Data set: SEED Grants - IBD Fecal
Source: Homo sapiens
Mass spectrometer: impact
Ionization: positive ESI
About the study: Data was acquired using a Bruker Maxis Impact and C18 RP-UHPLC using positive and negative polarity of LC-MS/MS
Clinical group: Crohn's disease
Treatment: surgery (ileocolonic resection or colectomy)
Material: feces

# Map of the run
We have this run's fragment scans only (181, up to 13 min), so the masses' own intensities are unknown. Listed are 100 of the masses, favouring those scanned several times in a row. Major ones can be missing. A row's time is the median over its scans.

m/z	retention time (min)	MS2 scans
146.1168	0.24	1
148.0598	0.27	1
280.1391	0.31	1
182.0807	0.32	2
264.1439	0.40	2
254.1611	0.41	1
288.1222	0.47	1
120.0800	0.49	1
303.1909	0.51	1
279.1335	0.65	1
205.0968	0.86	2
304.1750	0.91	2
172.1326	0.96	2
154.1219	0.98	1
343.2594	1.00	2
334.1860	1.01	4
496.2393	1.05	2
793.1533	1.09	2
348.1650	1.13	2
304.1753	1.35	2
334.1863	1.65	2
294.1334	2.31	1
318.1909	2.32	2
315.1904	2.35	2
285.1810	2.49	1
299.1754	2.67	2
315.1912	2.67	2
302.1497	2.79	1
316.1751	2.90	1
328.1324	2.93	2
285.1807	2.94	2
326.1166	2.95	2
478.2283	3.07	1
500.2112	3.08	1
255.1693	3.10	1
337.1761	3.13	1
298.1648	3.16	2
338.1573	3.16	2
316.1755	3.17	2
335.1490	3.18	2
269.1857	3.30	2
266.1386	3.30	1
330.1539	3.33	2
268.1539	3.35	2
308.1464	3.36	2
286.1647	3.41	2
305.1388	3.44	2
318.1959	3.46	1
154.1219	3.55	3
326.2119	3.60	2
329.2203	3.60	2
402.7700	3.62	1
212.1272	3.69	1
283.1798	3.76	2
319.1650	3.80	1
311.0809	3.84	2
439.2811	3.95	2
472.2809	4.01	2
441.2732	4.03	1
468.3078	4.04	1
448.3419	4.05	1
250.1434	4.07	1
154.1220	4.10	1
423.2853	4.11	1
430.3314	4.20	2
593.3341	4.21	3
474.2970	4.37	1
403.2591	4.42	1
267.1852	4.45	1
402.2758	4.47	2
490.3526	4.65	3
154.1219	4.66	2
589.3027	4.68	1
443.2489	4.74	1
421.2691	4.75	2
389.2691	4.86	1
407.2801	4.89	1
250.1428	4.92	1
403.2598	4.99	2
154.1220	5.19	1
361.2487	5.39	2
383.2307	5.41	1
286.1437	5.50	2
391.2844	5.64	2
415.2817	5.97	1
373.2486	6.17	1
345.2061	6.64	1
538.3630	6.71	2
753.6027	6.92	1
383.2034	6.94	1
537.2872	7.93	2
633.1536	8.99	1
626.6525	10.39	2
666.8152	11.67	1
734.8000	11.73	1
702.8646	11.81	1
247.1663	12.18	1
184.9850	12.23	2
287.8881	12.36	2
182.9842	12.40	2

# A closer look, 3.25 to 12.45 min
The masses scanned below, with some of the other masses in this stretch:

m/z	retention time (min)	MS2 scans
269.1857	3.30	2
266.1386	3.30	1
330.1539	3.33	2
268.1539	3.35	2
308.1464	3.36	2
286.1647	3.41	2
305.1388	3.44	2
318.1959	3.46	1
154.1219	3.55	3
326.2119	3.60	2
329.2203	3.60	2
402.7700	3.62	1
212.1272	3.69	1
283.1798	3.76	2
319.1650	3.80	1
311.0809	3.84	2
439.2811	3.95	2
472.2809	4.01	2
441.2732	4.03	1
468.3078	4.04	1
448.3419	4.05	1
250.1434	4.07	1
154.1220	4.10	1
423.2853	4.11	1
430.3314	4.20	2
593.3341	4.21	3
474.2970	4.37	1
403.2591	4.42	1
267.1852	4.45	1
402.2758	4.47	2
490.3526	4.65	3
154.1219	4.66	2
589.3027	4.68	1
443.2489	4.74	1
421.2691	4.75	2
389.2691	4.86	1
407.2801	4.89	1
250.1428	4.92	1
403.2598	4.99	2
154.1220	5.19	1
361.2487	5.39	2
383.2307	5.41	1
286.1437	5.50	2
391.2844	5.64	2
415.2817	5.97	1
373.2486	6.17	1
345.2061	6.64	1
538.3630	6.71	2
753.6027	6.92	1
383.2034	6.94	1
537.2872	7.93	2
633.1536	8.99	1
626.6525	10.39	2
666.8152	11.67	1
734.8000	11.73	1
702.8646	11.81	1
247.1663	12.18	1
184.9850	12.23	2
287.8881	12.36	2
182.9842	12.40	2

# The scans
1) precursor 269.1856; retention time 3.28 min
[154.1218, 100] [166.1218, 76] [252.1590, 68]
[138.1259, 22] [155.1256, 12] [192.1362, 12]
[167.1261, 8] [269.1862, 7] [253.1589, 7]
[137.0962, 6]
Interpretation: C14H25N2O3+; most likely C14H24N2O3 as [M+H]+. No structure assigned.
Peak assignments:
137.0962 = C9H13O+ (loss of C5H12N2O2)
138.1259 = C9H16N+ (loss of C5H9NO3)
166.1218 = C10H16NO+ (loss of C4H9NO2)
192.1362 = C12H18NO+ (loss of C2H7NO2)
252.1590 = C14H22NO3+ (loss of NH3)
269.1862 = C14H25N2O3+ precursor

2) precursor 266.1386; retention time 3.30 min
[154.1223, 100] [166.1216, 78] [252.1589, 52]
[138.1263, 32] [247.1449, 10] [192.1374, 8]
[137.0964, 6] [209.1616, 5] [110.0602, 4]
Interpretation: Tentative composition C14H20NO4+.
Peak assignments:
110.0602 = C6H8NO+ (loss of C8H12O3)
137.0964 = C9H13O+ (loss of C5H7NO3)
138.1263 = C9H16N+ (loss of C5H4O4)
166.1216 = C10H16NO+ (loss of C4H4O3)
192.1374 = C12H18NO+ (loss of C2H2O3)

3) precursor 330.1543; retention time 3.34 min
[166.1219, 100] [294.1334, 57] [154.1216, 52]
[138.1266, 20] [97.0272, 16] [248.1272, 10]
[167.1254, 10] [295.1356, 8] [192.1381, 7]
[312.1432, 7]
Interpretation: The ion is C15H24NO7+.
Peak assignments:
97.0272 = C5H5O2+
138.1266 = C9H16N+ (loss of C6H8O7)
166.1219 = C10H16NO+ (loss of C5H8O6)
192.1381 = C12H18NO+ (loss of C3H6O6)
248.1272 = C14H18NO3+
294.1334 = C15H20NO5+ (loss of 2 H2O)
312.1432 = C15H22NO6+ (loss of H2O)

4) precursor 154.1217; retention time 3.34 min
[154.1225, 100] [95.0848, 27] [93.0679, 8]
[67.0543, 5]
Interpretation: The ion is C9H16NO+. A better scan would help confirm this.
Peak assignments:
67.0543 = C5H7+ (loss of C4H9NO)
93.0679 = C7H9+ (loss of C2H7NO)
95.0848 = C7H11+ (loss of C2H5NO)

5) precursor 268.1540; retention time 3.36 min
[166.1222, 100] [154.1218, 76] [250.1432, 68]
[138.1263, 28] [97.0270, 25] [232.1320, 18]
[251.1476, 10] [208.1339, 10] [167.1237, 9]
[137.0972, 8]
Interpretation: C14H22NO4+; most likely C14H21NO4 as [M+H]+. No structure assigned.
Peak assignments:
97.0270 = C5H5O2+ (loss of C9H17NO2)
138.1263 = C9H16N+ (loss of C5H6O4)
166.1222 = C10H16NO+ (loss of C4H6O3)
208.1339 = C12H18NO2+ (loss of C2H4O2)
232.1320 = C14H18NO2+ (loss of 2 H2O)
250.1432 = C14H20NO3+ (loss of H2O)

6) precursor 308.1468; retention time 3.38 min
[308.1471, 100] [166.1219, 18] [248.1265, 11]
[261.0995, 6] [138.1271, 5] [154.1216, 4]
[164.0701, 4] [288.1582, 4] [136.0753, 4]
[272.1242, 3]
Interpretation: C14H23NNaO5+; most likely C14H23NO5 as [M+Na]+. No structure assigned. Another ion of the same compound would help confirm this.
Peak assignments:
136.0753 = C8H10NO+ (loss of C6H13NaO4)
138.1271 = C9H16N+ (loss of C5H7NaO5)
164.0701 = C9H10NO2+
166.1219 = C10H16NO+ (loss of C4H7NaO4)
308.1471 = C14H23NNaO5+ precursor

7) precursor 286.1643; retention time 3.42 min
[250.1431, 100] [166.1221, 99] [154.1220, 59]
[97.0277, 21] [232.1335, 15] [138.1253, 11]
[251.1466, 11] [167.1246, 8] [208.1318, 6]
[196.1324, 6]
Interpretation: Appears at about the same time as scan 6, and together they fit one molecule, C14H23NO5, as [M+Na]+ there and [M+H]+ here. That would make the ion C14H24NO5+.
Peak assignments:
97.0277 = C5H5O2+ (loss of C9H19NO3)
166.1221 = C10H16NO+ (loss of C4H8O4)
196.1324 = C11H18NO2+ (loss of C3H6O3)
208.1318 = C12H18NO2+ (loss of C2H6O3)
232.1335 = C14H18NO2+ (loss of 3 H2O)
250.1431 = C14H20NO3+ (loss of 2 H2O)

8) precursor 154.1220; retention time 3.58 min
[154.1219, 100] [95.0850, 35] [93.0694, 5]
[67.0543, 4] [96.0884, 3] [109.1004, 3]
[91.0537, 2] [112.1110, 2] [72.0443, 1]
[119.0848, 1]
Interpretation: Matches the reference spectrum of Gabapentin-lactam. Formula C9H15NO, ion [M+H]+, structure O=C1CC2(CCCCC2)CN1.
Peak assignments:
67.0543 = C5H7+ (loss of C4H9NO)
72.0443 = C3H6NO+ (loss of C6H10)
91.0537 = C7H7+
93.0694 = C7H9+ (loss of C2H7NO)
95.0850 = C7H11+ (loss of C2H5NO)
109.1004 = C8H13+ (loss of CH3NO)
112.1110 = C7H14N+ (loss of C2H2O)
119.0848 = C9H11+ (loss of H2O + NH3)

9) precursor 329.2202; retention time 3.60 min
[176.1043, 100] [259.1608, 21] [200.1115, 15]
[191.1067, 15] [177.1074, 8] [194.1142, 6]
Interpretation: Elutes with scan 8, and the two masses fit one molecule, C9H15NO, as [M+H]+ there and [2M+Na]+ here. Tentatively Gabapentin-lactam, O=C1CC2(CCCCC2)CN1 (C9H15NO, [2M+Na]+). Another ion of the same compound would help confirm this.
Peak assignments:
176.1043 = C9H15NNaO+ (loss of C9H15NO)
191.1067 = C12H15O2+ (loss of C6H15N2Na)
194.1142 = C9H17NNaO2+ (loss of C9H13N)

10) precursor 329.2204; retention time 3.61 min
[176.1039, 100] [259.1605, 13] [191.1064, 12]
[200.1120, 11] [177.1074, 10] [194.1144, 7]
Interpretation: Elutes with scan 8, and together they fit one molecule, C9H15NO, as [M+H]+ there and [2M+Na]+ here. Tentatively Gabapentin-lactam, O=C1CC2(CCCCC2)CN1 (C9H15NO, [2M+Na]+). Another ion of the same compound would help confirm this.
Peak assignments:
176.1039 = C9H15NNaO+ (loss of C9H15NO)
191.1064 = C12H15O2+ (loss of C6H15N2Na)
194.1144 = C9H17NNaO2+ (loss of C9H13N)

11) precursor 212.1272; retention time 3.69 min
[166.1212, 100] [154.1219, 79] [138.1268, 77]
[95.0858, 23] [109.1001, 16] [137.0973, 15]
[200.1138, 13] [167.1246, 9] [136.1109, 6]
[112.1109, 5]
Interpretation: Tentative composition C11H18NO3+. Class: Carboxylic acids and derivatives.
Peak assignments:
95.0858 = C7H11+ (loss of C4H7NO3)
109.1001 = C8H13+ (loss of C3H5NO3)
112.1109 = C7H14N+ (loss of C4H4O3)
136.1109 = C9H14N+ (loss of C2H4O3)
138.1268 = C9H16N+ (loss of C2H2O3)
166.1212 = C10H16NO+ (loss of CH2O2)

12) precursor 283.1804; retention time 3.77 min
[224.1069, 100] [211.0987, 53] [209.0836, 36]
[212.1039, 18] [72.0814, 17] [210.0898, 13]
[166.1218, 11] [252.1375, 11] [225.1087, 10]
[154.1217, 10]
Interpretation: C18H23N2O+; most likely C18H22N2O as [M+H]+. No structure assigned. Class: Benzazepines.
Chance of each structure for C18H22N2O [M+H]+:
CNCCCN1c2ccccc2CCc2cc(O)ccc21 (45%)
CNCCCN1c2ccccc2CCc2ccc(O)cc21 (in silico) (5%)
not listed (50%)
Peak assignments:
72.0814 = C4H10N+
166.1218 = C10H16NO+ (loss of C8H7N)
224.1069 = C15H14NO+ (loss of C3H9N)
252.1375 = C17H18NO+ (loss of CH5N)

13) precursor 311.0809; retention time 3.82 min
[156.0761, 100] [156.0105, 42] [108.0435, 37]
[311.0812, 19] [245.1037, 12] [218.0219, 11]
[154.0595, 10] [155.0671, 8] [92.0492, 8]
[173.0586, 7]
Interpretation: Likely Sulfadimethoxine, COc1cc(NS(=O)(=O)c2ccc(N)cc2)nc(OC)n1 (C12H14N4O4S, [M+H]+).
Chance of each structure for C12H14N4O4S [M+H]+:
Sulfadimethoxine, COc1cc(NS(=O)(=O)c2ccc(N)cc2)nc(OC)n1 (79%)
sulphamoprine, COc1cc(OC)nc(NS(=O)(=O)c2ccc(N)cc2)n1 (9%)
Sulfadoxine, COc1ncnc(NS(=O)(=O)c2ccc(N)cc2)c1OC (5%)
not listed (7%)
Peak assignments:
92.0492 = C6H6N+ (*c1ccc(N)cc1)
108.0435 = C6H6NO+
154.0595 = C6H8N3O2+ (*Nc1cc(OC)nc(OC)n1)
156.0105 = C6H6NO2S+ (*S(=O)(=O)c1ccc(N)cc1)
156.0761 = C6H10N3O2+ (*Nc1cc(OC)nc(OC)n1)
218.0219 = C6H8N3O4S+ (*S(=O)(=O)Nc1cc(OC)nc(OC)n1)
245.1037 = C12H13N4O2+ (loss of H2O2S)
311.0812 = C12H15N4O4S+ precursor

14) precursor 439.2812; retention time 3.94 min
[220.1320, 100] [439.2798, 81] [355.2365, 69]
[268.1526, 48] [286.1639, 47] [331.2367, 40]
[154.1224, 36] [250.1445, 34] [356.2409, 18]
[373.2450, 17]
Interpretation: Formula candidates: C23H39N2O6+ 0.46.

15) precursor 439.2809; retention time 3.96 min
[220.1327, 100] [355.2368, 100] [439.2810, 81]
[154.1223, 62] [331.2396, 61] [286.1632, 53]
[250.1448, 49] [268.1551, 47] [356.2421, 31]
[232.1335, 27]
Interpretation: Formula candidates: C23H39N2O6+ 0.52. If right, neutral C23H38N2O6, [M+H]+. Under C23H39N2O6+: peaks explained: 355.2368 C22H31N2O2+, 331.2396 C20H31N2O2+, 286.1632 C14H24NO5+, 268.1551 C14H22NO4+, 250.1448 C14H20NO3+, 232.1335 C14H18NO2+, 220.1327 C13H18NO2+.

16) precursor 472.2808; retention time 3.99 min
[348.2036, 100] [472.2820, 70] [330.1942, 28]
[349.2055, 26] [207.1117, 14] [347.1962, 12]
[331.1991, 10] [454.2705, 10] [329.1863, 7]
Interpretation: Neutral losses: H2O to 454.2705. Formula candidates: C24H43NO6P+ 0.75; C26H38N3O5+ 0.23. If right, neutral C24H42NO6P, [M+H]+. Under C24H43NO6P+: peaks explained: 454.2705 C24H41NO5P+, 347.1962 C17H32O5P+, 329.1863 C17H30O4P+, 207.1117 C9H20O3P+.

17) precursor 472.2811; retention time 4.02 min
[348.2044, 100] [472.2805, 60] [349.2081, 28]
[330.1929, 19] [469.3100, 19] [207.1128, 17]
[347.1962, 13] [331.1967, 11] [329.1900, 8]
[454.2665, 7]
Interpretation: Formula candidates: C26H38N3O5+ 0.36.

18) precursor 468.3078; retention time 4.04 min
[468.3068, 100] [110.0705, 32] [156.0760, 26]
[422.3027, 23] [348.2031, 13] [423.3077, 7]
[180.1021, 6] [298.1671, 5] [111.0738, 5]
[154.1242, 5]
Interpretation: C24H42N3O6+; most likely C24H41N3O6 as [M+H]+. No structure assigned.
Peak assignments:
110.0705 = C5H8N3+
156.0760 = C6H10N3O2+
180.1021 = C10H14NO2+
422.3027 = C23H40N3O4+ (loss of CH2O2)
468.3068 = C24H42N3O6+ precursor

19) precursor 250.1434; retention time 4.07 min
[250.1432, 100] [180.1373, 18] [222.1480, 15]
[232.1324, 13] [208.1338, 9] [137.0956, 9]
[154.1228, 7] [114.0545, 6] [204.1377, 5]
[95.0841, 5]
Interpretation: Level 4: C14H20NO3+.
Peak assignments:
95.0841 = C7H11+ (loss of C7H9NO3)
114.0545 = C5H8NO2+ (loss of C9H12O)
137.0956 = C9H13O+ (loss of C5H7NO2)
180.1373 = C11H18NO+ (loss of C3H2O2)
204.1377 = C13H18NO+ (loss of CH2O2)
208.1338 = C12H18NO2+ (loss of C2H2O)
222.1480 = C13H20NO2+ (loss of CO)
232.1324 = C14H18NO2+ (loss of H2O)
250.1432 = C14H20NO3+ precursor

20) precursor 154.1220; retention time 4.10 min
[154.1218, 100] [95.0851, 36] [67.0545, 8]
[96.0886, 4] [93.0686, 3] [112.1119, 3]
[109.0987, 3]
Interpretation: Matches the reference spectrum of Gabapentin-lactam. Formula C9H15NO, ion [M+H]+, structure O=C1CC2(CCCCC2)CN1.
Peak assignments:
67.0545 = C5H7+ (loss of C4H9NO)
93.0686 = C7H9+ (loss of C2H7NO)
95.0851 = C7H11+ (loss of C2H5NO)
112.1119 = C7H14N+ (loss of C2H2O)

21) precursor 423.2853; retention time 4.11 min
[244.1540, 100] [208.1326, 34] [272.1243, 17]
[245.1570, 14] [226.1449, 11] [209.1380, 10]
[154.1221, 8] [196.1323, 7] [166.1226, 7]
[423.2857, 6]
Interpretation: Formula candidates: C23H39N2O5+ 0.27.

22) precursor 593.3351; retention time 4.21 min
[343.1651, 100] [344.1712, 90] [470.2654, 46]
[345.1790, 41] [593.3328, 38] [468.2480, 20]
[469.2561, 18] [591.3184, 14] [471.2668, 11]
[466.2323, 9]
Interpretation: C33H45N4O6+; most likely C33H44N4O6 as [M+H]+. No structure assigned.
Chance of each structure for C33H44N4O6 [M+H]+:
CCC1=C(C)C(=O)NC1CC1=NC(=Cc2[nH]c(CC3NC(=O)C(CC)C3C)c(C)c2CCC(=O)O)C(CCC(=O)O)=C1C (in silico) (12%)
CCC=C(C)C(Cc1[nH]c(C=C2N=C(CC3NC(=O)C(C)=C3CC)C(C)=C2CCC(=O)O)c(CCC(=O)O)c1C)NC=O (4%)
not listed (84%)
Peak assignments:
345.1790 = C19H25N2O4+
469.2561 = C28H37O6+ (loss of C5H8N4)
593.3328 = C33H45N4O6+ precursor

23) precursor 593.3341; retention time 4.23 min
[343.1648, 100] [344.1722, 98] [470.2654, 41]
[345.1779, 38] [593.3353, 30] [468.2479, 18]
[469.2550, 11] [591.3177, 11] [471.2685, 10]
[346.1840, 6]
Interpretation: C33H45N4O6+; most likely C33H44N4O6 as [M+H]+. No structure assigned. Class: Tetrapyrroles and derivatives.
Chance of each structure for C33H44N4O6 [M+H]+:
CCC1=C(C)C(=O)NC1CC1=NC(=Cc2[nH]c(CC3NC(=O)C(CC)C3C)c(C)c2CCC(=O)O)C(CCC(=O)O)=C1C (in silico) (12%)
CCC=C(C)C(Cc1[nH]c(C=C2N=C(CC3NC(=O)C(C)=C3CC)C(C)=C2CCC(=O)O)c(CCC(=O)O)c1C)NC=O (4%)
not listed (84%)
Peak assignments:
344.1722 = C22H22N3O+
469.2550 = C28H37O6+ (loss of C5H8N4)
593.3353 = C33H45N4O6+ precursor

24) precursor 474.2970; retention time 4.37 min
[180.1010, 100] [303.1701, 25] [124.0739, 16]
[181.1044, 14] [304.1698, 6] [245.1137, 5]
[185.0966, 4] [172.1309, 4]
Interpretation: Tentative composition C24H41N3NaO5+. Another ion of the same compound would help confirm this.
Peak assignments:
172.1309 = C9H18NO2+
180.1010 = C10H14NO2+
185.0966 = C13H13O+
304.1698 = C21H22NO+

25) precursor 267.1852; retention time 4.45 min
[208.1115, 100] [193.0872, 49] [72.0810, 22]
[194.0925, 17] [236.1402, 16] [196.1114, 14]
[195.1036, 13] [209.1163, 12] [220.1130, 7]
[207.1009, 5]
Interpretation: Tentatively desipramine, CNCCCN1c2ccccc2CCc2ccccc21 (C18H22N2, [M+H]+).
Chance of each structure for C18H22N2 [M+H]+:
desipramine, CNCCCN1c2ccccc2CCc2ccccc21 (66%)
3-(3,6-dimethylcarbazol-9-yl)-N-methylpropan-1-amine, CNCCCn1c2ccc(C)cc2c2cc(C)ccc21 (3%)
not listed (31%)
Peak assignments:
72.0810 = C4H10N+ (loss of C14H13N)
196.1114 = C14H14N+ (loss of C4H9N)
208.1115 = C15H14N+ (loss of C3H9N)
236.1402 = C17H18N+ (loss of CH5N)

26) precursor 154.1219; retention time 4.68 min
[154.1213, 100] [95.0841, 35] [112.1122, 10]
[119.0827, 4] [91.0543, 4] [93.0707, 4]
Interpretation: C9H16NO+; most likely C9H15NO as [M+H]+. No structure assigned.
Chance of each structure for C9H15NO [M+H]+:
Gabapentin-lactam, O=C1CC2(CCCCC2)CN1 (14%)
not listed (86%)
Peak assignments:
91.0543 = C7H7+
93.0707 = C7H9+ (loss of C2H7NO)
95.0841 = C7H11+ (loss of C2H5NO)
112.1122 = C7H14N+ (loss of C2H2O)

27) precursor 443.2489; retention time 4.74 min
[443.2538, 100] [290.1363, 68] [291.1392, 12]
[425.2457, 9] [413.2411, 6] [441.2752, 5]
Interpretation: The ion is C23H36N2NaO5+. Another ion of the same compound would help confirm this.
Peak assignments:
413.2411 = C22H34N2NaO4+ (loss of CH2O)
443.2538 = C23H36N2NaO5+ precursor

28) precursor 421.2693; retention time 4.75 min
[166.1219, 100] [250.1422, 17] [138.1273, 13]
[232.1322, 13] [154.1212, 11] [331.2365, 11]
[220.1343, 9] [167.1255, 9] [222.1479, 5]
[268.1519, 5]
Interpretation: The ion is C23H37N2O5+.
Peak assignments:
138.1273 = C9H16N+
166.1219 = C10H16NO+
220.1343 = C13H18NO2+
222.1479 = C13H20NO2+ (loss of C10H17NO3)
232.1322 = C14H18NO2+ (loss of C9H19NO3)
250.1422 = C14H20NO3+ (loss of C9H17NO2)
268.1519 = C14H22NO4+ (loss of C9H15NO)
331.2365 = C20H31N2O2+ (loss of C3H6O3)

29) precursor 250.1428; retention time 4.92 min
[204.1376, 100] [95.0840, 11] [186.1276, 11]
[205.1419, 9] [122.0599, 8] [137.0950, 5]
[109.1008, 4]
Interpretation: Tentative composition C12H21NNaO3+.

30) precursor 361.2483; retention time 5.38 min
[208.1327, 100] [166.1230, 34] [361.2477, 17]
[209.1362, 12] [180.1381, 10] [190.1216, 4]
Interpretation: C21H33N2O3+; most likely C21H32N2O3 as [M+H]+. No structure assigned.
Chance of each structure for C21H32N2O3 [M+H]+:
O=C(CN1CC2(CCCCC2)CC1=O)CN1CC2(CCCCC2)CC1=O (in silico) (13%)
not listed (87%)
Peak assignments:
166.1230 = C10H16NO+ (loss of C11H17NO2)
180.1381 = C11H18NO+ (loss of C10H15NO2)
190.1216 = C12H16NO+ (loss of C9H17NO2)
208.1327 = C12H18NO2+ (loss of C9H15NO)
361.2477 = C21H33N2O3+ precursor

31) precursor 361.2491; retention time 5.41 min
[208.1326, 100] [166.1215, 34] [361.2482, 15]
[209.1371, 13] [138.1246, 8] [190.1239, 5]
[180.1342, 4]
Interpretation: C21H33N2O3+; most likely C21H32N2O3 as [M+H]+. No structure assigned.
Chance of each structure for C21H32N2O3 [M+H]+:
O=C(CN1CC2(CCCCC2)CC1=O)CN1CC2(CCCCC2)CC1=O (in silico) (13%)
not listed (87%)
Peak assignments:
166.1215 = C10H16NO+ (loss of C11H17NO2)
208.1326 = C12H18NO2+ (loss of C9H15NO)
361.2482 = C21H33N2O3+ precursor

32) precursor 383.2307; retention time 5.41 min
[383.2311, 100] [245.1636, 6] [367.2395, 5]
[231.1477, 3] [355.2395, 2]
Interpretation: Comes out with scan 30, and the two masses fit one molecule, C21H32N2O3, as [M+H]+ there and [M+Na]+ here. The ion is then C21H32N2NaO3+.

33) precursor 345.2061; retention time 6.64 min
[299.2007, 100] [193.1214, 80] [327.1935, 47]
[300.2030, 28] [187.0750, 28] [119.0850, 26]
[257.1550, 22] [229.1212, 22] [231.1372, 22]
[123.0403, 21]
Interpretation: [M+H]+ of C21H28O4. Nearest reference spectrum 11-Nor-9-carboxy-.DELTA.9-THC, C1CC2C(C=C1C(=O)O)c1c(O)cc(CCCCC)cc1OC2(C)C; the fit is partial, so an isomer is as likely.
Peak assignments:
119.0850 = C9H11+
187.0750 = C12H11O2+ (loss of C9H18O2)
193.1214 = C12H17O2+ (loss of C9H12O2)
229.1212 = C15H17O2+ (loss of C6H12O2)
231.1372 = C15H19O2+ (loss of C6H10O2)
299.2007 = C20H27O2+ (loss of CH2O2)
327.1935 = C21H27O3+ (loss of H2O)

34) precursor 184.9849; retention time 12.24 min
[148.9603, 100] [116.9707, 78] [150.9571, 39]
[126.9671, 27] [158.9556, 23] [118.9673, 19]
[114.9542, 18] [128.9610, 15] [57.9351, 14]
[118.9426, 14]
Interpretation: Likely inorganic or metal-containing ion.

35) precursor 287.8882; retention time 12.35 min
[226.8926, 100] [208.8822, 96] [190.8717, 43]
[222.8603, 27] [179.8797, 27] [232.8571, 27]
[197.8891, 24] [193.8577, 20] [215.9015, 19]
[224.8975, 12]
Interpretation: Likely inorganic or metal-containing ion.

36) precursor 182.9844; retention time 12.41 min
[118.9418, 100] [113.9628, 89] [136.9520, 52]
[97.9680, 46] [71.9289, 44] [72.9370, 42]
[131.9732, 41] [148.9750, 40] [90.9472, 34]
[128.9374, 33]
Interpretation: Likely inorganic or metal-containing ion.

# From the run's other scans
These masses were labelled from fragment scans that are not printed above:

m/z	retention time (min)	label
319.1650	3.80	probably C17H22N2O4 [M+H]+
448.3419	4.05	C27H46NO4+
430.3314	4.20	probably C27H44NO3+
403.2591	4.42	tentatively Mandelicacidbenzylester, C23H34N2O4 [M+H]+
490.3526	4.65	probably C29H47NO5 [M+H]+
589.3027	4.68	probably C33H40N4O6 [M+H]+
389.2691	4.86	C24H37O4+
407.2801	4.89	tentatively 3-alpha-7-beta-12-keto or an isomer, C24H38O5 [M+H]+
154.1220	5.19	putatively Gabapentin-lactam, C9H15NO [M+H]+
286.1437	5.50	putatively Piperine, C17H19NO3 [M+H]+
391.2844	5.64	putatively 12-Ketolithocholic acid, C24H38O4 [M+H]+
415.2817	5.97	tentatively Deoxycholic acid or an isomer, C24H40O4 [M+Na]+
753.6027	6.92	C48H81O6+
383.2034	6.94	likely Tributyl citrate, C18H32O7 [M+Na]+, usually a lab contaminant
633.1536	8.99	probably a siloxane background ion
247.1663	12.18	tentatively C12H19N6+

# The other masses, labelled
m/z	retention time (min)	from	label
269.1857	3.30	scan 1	probably C14H24N2O3 [M+H]+
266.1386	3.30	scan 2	tentatively C14H20NO4+
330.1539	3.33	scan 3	C15H24NO7+
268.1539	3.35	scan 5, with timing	probably [M+H-H2O]+ of the molecule that gives 286.1647 (C14H23NO5)
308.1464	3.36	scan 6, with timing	probably [M+Na]+ of the molecule that gives 286.1647 (C14H23NO5)
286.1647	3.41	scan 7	probably C14H23NO5 [M+H]+
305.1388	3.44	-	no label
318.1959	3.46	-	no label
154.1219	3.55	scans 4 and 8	putatively Gabapentin-lactam, C9H15NO [M+H]+
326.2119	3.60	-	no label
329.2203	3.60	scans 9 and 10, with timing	probably [2M+Na]+ of the molecule that gives 154.1219 (putatively Gabapentin-lactam)
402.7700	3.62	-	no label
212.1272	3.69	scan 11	tentatively C11H18NO3+
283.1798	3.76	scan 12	probably C18H22N2O [M+H]+
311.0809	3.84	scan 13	likely Sulfadimethoxine, C12H14N4O4S [M+H]+, often an added standard
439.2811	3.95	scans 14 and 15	no label
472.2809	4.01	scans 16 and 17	no label
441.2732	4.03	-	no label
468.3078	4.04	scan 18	probably C24H41N3O6 [M+H]+
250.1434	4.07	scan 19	C14H20NO3+
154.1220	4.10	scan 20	putatively Gabapentin-lactam, C9H15NO [M+H]+
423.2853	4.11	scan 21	no label
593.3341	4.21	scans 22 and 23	probably C33H44N4O6 [M+H]+
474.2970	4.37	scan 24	tentatively C24H41N3NaO5+
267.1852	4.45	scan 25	tentatively desipramine, C18H22N2 [M+H]+
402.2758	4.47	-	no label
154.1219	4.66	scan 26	probably C9H15NO [M+H]+
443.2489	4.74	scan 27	probably C23H36N2NaO5+
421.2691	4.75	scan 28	C23H37N2O5+
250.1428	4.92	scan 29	tentatively C12H21NNaO3+
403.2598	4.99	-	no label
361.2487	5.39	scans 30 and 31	probably C21H32N2O3 [M+H]+
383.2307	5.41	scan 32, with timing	probably [M+Na]+ of the molecule that gives 361.2487 (C21H32N2O3)
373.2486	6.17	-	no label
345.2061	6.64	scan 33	tentatively 11-Nor-9-carboxy-.DELTA.9-THC or an isomer, C21H28O4 [M+H]+
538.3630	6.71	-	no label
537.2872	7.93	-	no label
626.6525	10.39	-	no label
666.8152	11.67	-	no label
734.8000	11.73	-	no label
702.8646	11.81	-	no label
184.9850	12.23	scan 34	probably an inorganic or metal-containing ion
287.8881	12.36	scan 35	probably an inorganic or metal-containing ion
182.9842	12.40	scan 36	probably an inorganic or metal-containing ion

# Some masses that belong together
- At 3.41 min, 3 masses probably come from one molecule, C14H23NO5: 286.1647 [M+H]+, 308.1464 [M+Na]+ and 268.1539 [M+H-H2O]+.
- At 3.55 min, 2 masses probably come from one molecule, putatively Gabapentin-lactam (C9H15NO): 154.1219 [M+H]+ and 329.2203 [2M+Na]+.
- At 5.39 min, 2 masses probably come from one molecule, C21H32N2O3: 361.2487 [M+H]+ and 383.2307 [M+Na]+.